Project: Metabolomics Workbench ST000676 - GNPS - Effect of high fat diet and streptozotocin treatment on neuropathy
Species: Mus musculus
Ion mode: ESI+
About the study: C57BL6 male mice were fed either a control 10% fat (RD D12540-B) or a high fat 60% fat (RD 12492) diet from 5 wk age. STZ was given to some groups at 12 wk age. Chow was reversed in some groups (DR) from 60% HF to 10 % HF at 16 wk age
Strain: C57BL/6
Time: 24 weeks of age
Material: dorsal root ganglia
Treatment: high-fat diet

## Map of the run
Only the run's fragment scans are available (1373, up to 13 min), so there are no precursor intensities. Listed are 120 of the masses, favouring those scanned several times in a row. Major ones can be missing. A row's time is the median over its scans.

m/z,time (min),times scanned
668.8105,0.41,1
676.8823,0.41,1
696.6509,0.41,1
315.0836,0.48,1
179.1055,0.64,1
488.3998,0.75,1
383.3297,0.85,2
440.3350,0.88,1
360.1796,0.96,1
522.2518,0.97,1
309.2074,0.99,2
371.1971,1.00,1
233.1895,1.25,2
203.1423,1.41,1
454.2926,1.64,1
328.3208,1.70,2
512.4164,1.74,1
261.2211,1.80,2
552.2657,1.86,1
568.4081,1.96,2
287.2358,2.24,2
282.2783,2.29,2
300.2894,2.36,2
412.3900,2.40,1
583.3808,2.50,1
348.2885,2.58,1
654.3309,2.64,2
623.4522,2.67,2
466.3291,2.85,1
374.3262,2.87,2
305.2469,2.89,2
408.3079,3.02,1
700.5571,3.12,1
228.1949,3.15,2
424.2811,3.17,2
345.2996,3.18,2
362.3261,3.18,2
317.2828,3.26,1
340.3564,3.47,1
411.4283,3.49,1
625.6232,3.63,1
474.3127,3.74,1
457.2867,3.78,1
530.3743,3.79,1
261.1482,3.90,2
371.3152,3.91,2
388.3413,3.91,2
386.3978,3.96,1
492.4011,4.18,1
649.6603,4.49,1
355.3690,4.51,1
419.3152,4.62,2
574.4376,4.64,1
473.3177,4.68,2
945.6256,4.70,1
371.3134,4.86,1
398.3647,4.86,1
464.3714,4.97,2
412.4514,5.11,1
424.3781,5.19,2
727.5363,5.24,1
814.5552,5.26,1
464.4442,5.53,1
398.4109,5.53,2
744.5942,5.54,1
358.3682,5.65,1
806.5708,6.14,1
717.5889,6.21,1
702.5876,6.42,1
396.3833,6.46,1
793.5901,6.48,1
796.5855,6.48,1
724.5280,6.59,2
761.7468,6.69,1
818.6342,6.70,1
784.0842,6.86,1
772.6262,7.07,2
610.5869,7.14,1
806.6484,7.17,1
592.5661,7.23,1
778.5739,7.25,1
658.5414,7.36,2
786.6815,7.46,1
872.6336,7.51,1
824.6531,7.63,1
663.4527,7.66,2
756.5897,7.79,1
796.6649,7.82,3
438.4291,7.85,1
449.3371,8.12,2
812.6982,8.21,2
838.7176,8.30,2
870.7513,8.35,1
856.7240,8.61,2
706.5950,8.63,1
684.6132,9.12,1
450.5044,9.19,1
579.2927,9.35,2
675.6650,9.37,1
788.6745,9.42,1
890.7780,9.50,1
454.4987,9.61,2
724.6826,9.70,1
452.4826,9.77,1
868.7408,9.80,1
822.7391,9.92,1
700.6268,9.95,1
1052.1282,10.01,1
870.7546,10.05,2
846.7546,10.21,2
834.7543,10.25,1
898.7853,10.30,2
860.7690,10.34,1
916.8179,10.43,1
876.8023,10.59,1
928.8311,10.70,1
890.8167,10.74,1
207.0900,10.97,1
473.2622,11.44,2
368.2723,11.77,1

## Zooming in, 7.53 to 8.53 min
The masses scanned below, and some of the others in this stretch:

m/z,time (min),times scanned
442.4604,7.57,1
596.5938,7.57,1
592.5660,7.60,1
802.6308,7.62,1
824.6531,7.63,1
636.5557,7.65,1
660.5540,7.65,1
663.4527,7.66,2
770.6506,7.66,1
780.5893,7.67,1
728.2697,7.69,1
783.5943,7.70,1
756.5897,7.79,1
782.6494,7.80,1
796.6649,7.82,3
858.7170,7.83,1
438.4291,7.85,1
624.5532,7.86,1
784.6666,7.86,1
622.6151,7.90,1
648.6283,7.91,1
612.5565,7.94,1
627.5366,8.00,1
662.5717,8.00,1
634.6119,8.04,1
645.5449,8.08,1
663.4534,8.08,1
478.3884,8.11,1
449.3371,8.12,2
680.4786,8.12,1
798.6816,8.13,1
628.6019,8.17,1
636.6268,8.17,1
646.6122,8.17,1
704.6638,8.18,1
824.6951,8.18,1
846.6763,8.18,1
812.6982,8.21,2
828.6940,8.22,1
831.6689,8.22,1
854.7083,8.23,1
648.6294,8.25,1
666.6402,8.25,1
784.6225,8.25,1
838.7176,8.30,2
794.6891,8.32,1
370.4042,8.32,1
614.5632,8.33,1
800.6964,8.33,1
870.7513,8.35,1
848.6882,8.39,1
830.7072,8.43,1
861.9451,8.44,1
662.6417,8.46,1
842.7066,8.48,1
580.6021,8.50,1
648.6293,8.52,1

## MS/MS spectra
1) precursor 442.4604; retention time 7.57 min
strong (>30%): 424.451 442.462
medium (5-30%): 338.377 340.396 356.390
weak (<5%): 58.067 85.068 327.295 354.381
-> The ion is C28H60NO2+.

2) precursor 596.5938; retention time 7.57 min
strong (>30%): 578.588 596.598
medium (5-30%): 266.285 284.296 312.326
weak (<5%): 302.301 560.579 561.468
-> Fragment formulas: 578.588 C38H76NO2+, 284.296 C18H38NO+. Lipid Cer 38:0;O2 (C38H77NO3, [M+H]+), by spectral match.

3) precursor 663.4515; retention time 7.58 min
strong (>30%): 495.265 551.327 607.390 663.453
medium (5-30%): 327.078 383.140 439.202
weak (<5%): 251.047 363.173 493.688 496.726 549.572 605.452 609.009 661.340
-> Level 3: C42H63O4P | [M+H]+ | Tris(2,4-di-tert-butylphenyl)phosphate or isomer | CC(C)(C)c1ccc(OP(=O)(Oc2ccc(C(C)(C)C)cc2C(C)(C)C)Oc2ccc(C(C)(C)C)cc2C(C)(C)C)c(C(C)(C)C)c1

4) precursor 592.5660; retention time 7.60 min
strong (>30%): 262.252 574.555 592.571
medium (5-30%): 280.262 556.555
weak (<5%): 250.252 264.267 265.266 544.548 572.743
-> Likely formula C38H73NO3 ([M+H]+, ion C38H74NO3+).

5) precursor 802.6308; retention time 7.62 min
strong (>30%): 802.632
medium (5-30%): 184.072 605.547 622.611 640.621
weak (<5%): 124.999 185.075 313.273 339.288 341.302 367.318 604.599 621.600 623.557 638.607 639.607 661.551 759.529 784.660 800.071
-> Peaks explained: 640.621 C40H82NO4+, 639.607 C44H79O2+, 622.611 C40H80NO3+, 605.547 C39H73O4+, 339.288 C21H39O3+, 313.273 C19H37O3+. [M+H]+ of PC 37:1, C45H88NO8P (rule-based lipid annotation). Only the total of carbons and double bonds is known.

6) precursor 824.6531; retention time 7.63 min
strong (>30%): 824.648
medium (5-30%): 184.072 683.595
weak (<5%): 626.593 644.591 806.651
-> Lipid: PC O-40:4 (C48H90NO7P, [M+H]+).

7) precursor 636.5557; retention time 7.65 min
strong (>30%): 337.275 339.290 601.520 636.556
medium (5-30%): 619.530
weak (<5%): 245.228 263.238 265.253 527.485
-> The fragments point to diacylglycerol: DG 18:1_18:2, C39H70O5, [M+NH4]+.

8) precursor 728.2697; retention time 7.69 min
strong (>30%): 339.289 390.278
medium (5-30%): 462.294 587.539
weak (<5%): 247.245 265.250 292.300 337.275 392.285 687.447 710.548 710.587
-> Tentative formulas, best first: C40H42NO12+ 0.46. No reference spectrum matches.

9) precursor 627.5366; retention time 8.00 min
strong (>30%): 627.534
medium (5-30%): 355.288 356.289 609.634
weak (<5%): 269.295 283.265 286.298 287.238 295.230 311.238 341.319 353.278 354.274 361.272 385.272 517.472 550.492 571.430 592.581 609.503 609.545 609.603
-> Tentative composition C37H72NO6+. The selected precursor is its M+1 isotope peak.

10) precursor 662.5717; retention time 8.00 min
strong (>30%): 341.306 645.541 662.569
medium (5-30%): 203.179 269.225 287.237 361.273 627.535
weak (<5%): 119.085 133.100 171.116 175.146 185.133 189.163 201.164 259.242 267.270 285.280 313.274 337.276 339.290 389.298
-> [M+NH4]+ of DG 18:0_20:4, C41H72O5 (rule-based lipid annotation). Double-bond positions are not determined.

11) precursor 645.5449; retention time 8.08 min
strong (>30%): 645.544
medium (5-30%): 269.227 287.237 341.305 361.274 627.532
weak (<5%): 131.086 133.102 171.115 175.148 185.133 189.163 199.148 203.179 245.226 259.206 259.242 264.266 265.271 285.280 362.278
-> Comes out with scan 10, and together they fit one molecule, C41H72O5, as [M+NH4]+ there and [M+H]+ here. That would make the ion C41H73O5+.

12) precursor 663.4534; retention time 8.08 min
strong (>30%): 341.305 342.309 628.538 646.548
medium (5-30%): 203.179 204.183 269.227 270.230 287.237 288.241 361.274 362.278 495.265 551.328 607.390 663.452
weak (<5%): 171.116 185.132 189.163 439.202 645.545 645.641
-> Mass differences fit C4H8 to 607.390. Tentative composition C42H64O4P+.

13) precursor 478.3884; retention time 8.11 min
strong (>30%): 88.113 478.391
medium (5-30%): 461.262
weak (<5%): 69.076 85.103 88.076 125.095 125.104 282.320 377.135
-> Tentative composition C29H52NO4+. A better scan would help confirm this.

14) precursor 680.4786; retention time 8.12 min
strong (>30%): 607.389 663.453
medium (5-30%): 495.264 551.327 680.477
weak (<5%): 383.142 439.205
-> Mass differences fit NH3 to 663.453. [M+NH4]+ of C42H63O4P; best candidate, uncertain: Tris(2,4-di-tert-butylphenyl)phosphate, CC(C)(C)c1ccc(OP(=O)(Oc2ccc(C(C)(C)C)cc2C(C)(C)C)Oc2ccc(C(C)(C)C)cc2C(C)(C)C)c(C(C)(C)C)c1. Class: Organic phosphoric acids and derivatives.
Structure candidates for C42H63O4P [M+NH4]+, most likely first:
  Tris(2,4-di-tert-butylphenyl)phosphate, CC(C)(C)c1ccc(OP(=O)(Oc2ccc(C(C)(C)C)cc2C(C)(C)C)Oc2ccc(C(C)(C)C)cc2C(C)(C)C)c(C(C)(C)C)c1, p=61%
  tris(3,5-ditert-butylphenyl) phosphate, CC(C)(C)c1cc(OP(=O)(Oc2cc(C(C)(C)C)cc(C(C)(C)C)c2)Oc2cc(C(C)(C)C)cc(C(C)(C)C)c2)cc(C(C)(C)C)c1, p=4%
  not listed, p=35%

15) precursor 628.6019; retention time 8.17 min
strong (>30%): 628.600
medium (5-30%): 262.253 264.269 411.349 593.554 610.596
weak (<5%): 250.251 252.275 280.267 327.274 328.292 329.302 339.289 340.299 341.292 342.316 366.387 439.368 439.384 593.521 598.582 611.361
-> The ion is C42H78NO2+. A better scan would help confirm this.

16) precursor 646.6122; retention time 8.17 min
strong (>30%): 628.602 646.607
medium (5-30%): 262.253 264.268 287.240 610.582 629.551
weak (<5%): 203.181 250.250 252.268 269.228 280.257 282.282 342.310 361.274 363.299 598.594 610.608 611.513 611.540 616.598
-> Mass differences fit H2O to 628.602. A weak lead: Cer 40:0;O2, C40H81NO3, [M+Na]+. This ion alone may not settle the call.

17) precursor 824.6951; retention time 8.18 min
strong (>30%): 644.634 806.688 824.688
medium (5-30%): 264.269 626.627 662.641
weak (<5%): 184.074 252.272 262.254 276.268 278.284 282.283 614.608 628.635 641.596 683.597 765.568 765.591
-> Mass differences fit H2O to 806.688, C6H12O6 to 644.634. Formula: undetermined. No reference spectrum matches.

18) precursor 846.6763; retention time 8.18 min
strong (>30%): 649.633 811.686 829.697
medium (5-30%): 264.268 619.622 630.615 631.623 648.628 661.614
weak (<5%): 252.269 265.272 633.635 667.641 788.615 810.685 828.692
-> Likely the lipid HexCer 43:2;O2 (C49H93NO8, [M+Na]+). This ion alone may not settle the call.

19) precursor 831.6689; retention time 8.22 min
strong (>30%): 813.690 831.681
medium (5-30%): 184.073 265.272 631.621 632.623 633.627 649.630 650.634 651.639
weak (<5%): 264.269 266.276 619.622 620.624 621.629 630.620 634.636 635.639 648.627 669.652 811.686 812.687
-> Tentative composition C49H92NaO8+. This ion alone may not settle the call.

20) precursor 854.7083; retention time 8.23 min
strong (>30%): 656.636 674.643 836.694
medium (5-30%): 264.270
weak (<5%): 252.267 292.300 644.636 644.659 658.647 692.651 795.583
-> Mass differences fit C6H12O6 to 674.643. A weak lead: HexCer 44:2;O3, C50H95NO9, [M+H]+.

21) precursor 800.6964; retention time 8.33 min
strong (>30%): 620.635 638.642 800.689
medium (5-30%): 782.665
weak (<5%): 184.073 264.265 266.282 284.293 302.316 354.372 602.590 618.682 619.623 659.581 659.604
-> Mass differences fit C6H10O5 to 638.642, C6H12O6 to 620.635. Formula: undetermined. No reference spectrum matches.

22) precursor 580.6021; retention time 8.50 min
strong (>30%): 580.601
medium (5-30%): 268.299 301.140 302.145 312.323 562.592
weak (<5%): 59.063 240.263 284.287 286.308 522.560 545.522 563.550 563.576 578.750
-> Mass differences fit H2O to 562.592. Tentative composition C38H78NO2+. A better scan would help confirm this.
Structure candidates for C38H77NO2 [M+H]+, most likely first:
  N-(1-hydroxyoctadecan-2-yl)icosanamide, CCCCCCCCCCCCCCCCCCCC(=O)NC(CO)CCCCCCCCCCCCCCCC, p=18%
  N-[(2S,3R)-3-hydroxyoctadecan-2-yl]icosanamide, CCCCCCCCCCCCCCCCCCCC(=O)NC(C)C(O)CCCCCCCCCCCCCCC, p=5%
  not listed, p=77%

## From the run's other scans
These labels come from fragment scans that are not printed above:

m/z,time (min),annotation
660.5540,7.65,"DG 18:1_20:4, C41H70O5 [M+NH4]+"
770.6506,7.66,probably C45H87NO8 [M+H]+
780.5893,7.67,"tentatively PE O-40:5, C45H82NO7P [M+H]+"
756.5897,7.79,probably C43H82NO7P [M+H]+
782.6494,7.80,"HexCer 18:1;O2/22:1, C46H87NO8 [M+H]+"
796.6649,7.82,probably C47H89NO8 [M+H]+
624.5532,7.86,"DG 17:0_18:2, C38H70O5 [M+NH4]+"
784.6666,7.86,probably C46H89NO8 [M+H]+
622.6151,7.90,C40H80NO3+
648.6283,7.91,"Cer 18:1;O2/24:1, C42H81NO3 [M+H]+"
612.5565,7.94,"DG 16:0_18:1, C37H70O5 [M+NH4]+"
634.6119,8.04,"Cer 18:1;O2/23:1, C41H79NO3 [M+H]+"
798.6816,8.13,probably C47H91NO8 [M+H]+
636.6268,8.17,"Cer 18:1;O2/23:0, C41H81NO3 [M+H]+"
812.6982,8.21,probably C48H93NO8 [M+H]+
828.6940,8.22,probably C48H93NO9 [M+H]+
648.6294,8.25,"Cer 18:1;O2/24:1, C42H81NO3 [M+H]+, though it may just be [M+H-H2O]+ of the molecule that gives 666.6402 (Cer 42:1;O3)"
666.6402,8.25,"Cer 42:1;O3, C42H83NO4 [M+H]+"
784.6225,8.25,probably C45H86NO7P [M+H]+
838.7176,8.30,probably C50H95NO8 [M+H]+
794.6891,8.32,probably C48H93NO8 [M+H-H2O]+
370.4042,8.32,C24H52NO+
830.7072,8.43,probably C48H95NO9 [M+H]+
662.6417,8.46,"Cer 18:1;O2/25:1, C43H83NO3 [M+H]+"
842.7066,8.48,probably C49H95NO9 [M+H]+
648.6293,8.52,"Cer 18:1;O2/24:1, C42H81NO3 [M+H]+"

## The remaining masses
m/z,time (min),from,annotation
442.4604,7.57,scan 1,C28H60NO2+
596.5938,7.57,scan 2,"putatively Cer 38:0;O2, C38H77NO3 [M+H]+"
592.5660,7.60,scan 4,probably C38H73NO3 [M+H]+
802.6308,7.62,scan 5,"PC 37:1, C45H88NO8P [M+H]+"
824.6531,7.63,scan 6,"PC O-40:4, C48H90NO7P [M+H]+"
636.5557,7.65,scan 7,"DG 18:1_18:2, C39H70O5 [M+NH4]+"
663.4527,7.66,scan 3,"tentatively Tris(2,4-di-tert-butylphenyl)phosphate or an isomer, C42H63O4P [M+H]+, usually a lab contaminant"
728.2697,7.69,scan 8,unassigned
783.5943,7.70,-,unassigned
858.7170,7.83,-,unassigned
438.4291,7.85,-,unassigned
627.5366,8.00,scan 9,perhaps an isotope peak of C37H72NO6+
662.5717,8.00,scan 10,"DG 18:0_20:4, C41H72O5 [M+NH4]+"
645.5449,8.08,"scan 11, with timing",probably [M+H]+ of the molecule that gives 662.5717 (DG 18:0_20:4)
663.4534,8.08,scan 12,tentatively C42H64O4P+
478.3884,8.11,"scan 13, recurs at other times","tentatively C29H52NO4+ (perhaps background, or a peak's tail)"
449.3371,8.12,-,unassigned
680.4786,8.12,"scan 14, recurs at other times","tentatively Tris(2,4-di-tert-butylphenyl)phosphate, C42H63O4P [M+NH4]+, usually a lab contaminant (perhaps background, or a peak's tail)"
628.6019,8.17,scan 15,probably C42H78NO2+
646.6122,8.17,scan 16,"tentatively Cer 40:0;O2, C40H81NO3 [M+Na]+"
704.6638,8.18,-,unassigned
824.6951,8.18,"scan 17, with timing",probably [M+H]+ of the molecule that gives 846.6763 (likely HexCer 43:2;O2)
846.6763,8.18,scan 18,"likely HexCer 43:2;O2, C49H93NO8 [M+Na]+"
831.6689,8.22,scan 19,tentatively C49H92NaO8+
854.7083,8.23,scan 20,"tentatively HexCer 44:2;O3, C50H95NO9 [M+H]+"
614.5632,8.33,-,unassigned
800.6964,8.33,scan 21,unassigned
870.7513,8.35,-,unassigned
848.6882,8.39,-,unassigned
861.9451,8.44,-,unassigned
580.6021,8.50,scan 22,tentatively C38H78NO2+

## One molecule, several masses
- At 8.00 min, 2 masses probably come from one molecule, DG 18:0_20:4 (C41H72O5): 662.5717 [M+NH4]+ and 645.5449 [M+H]+.
- At 8.18 min, 2 masses probably come from one molecule, likely HexCer 43:2;O2 (C49H93NO8): 846.6763 [M+Na]+ and 824.6951 [M+H]+.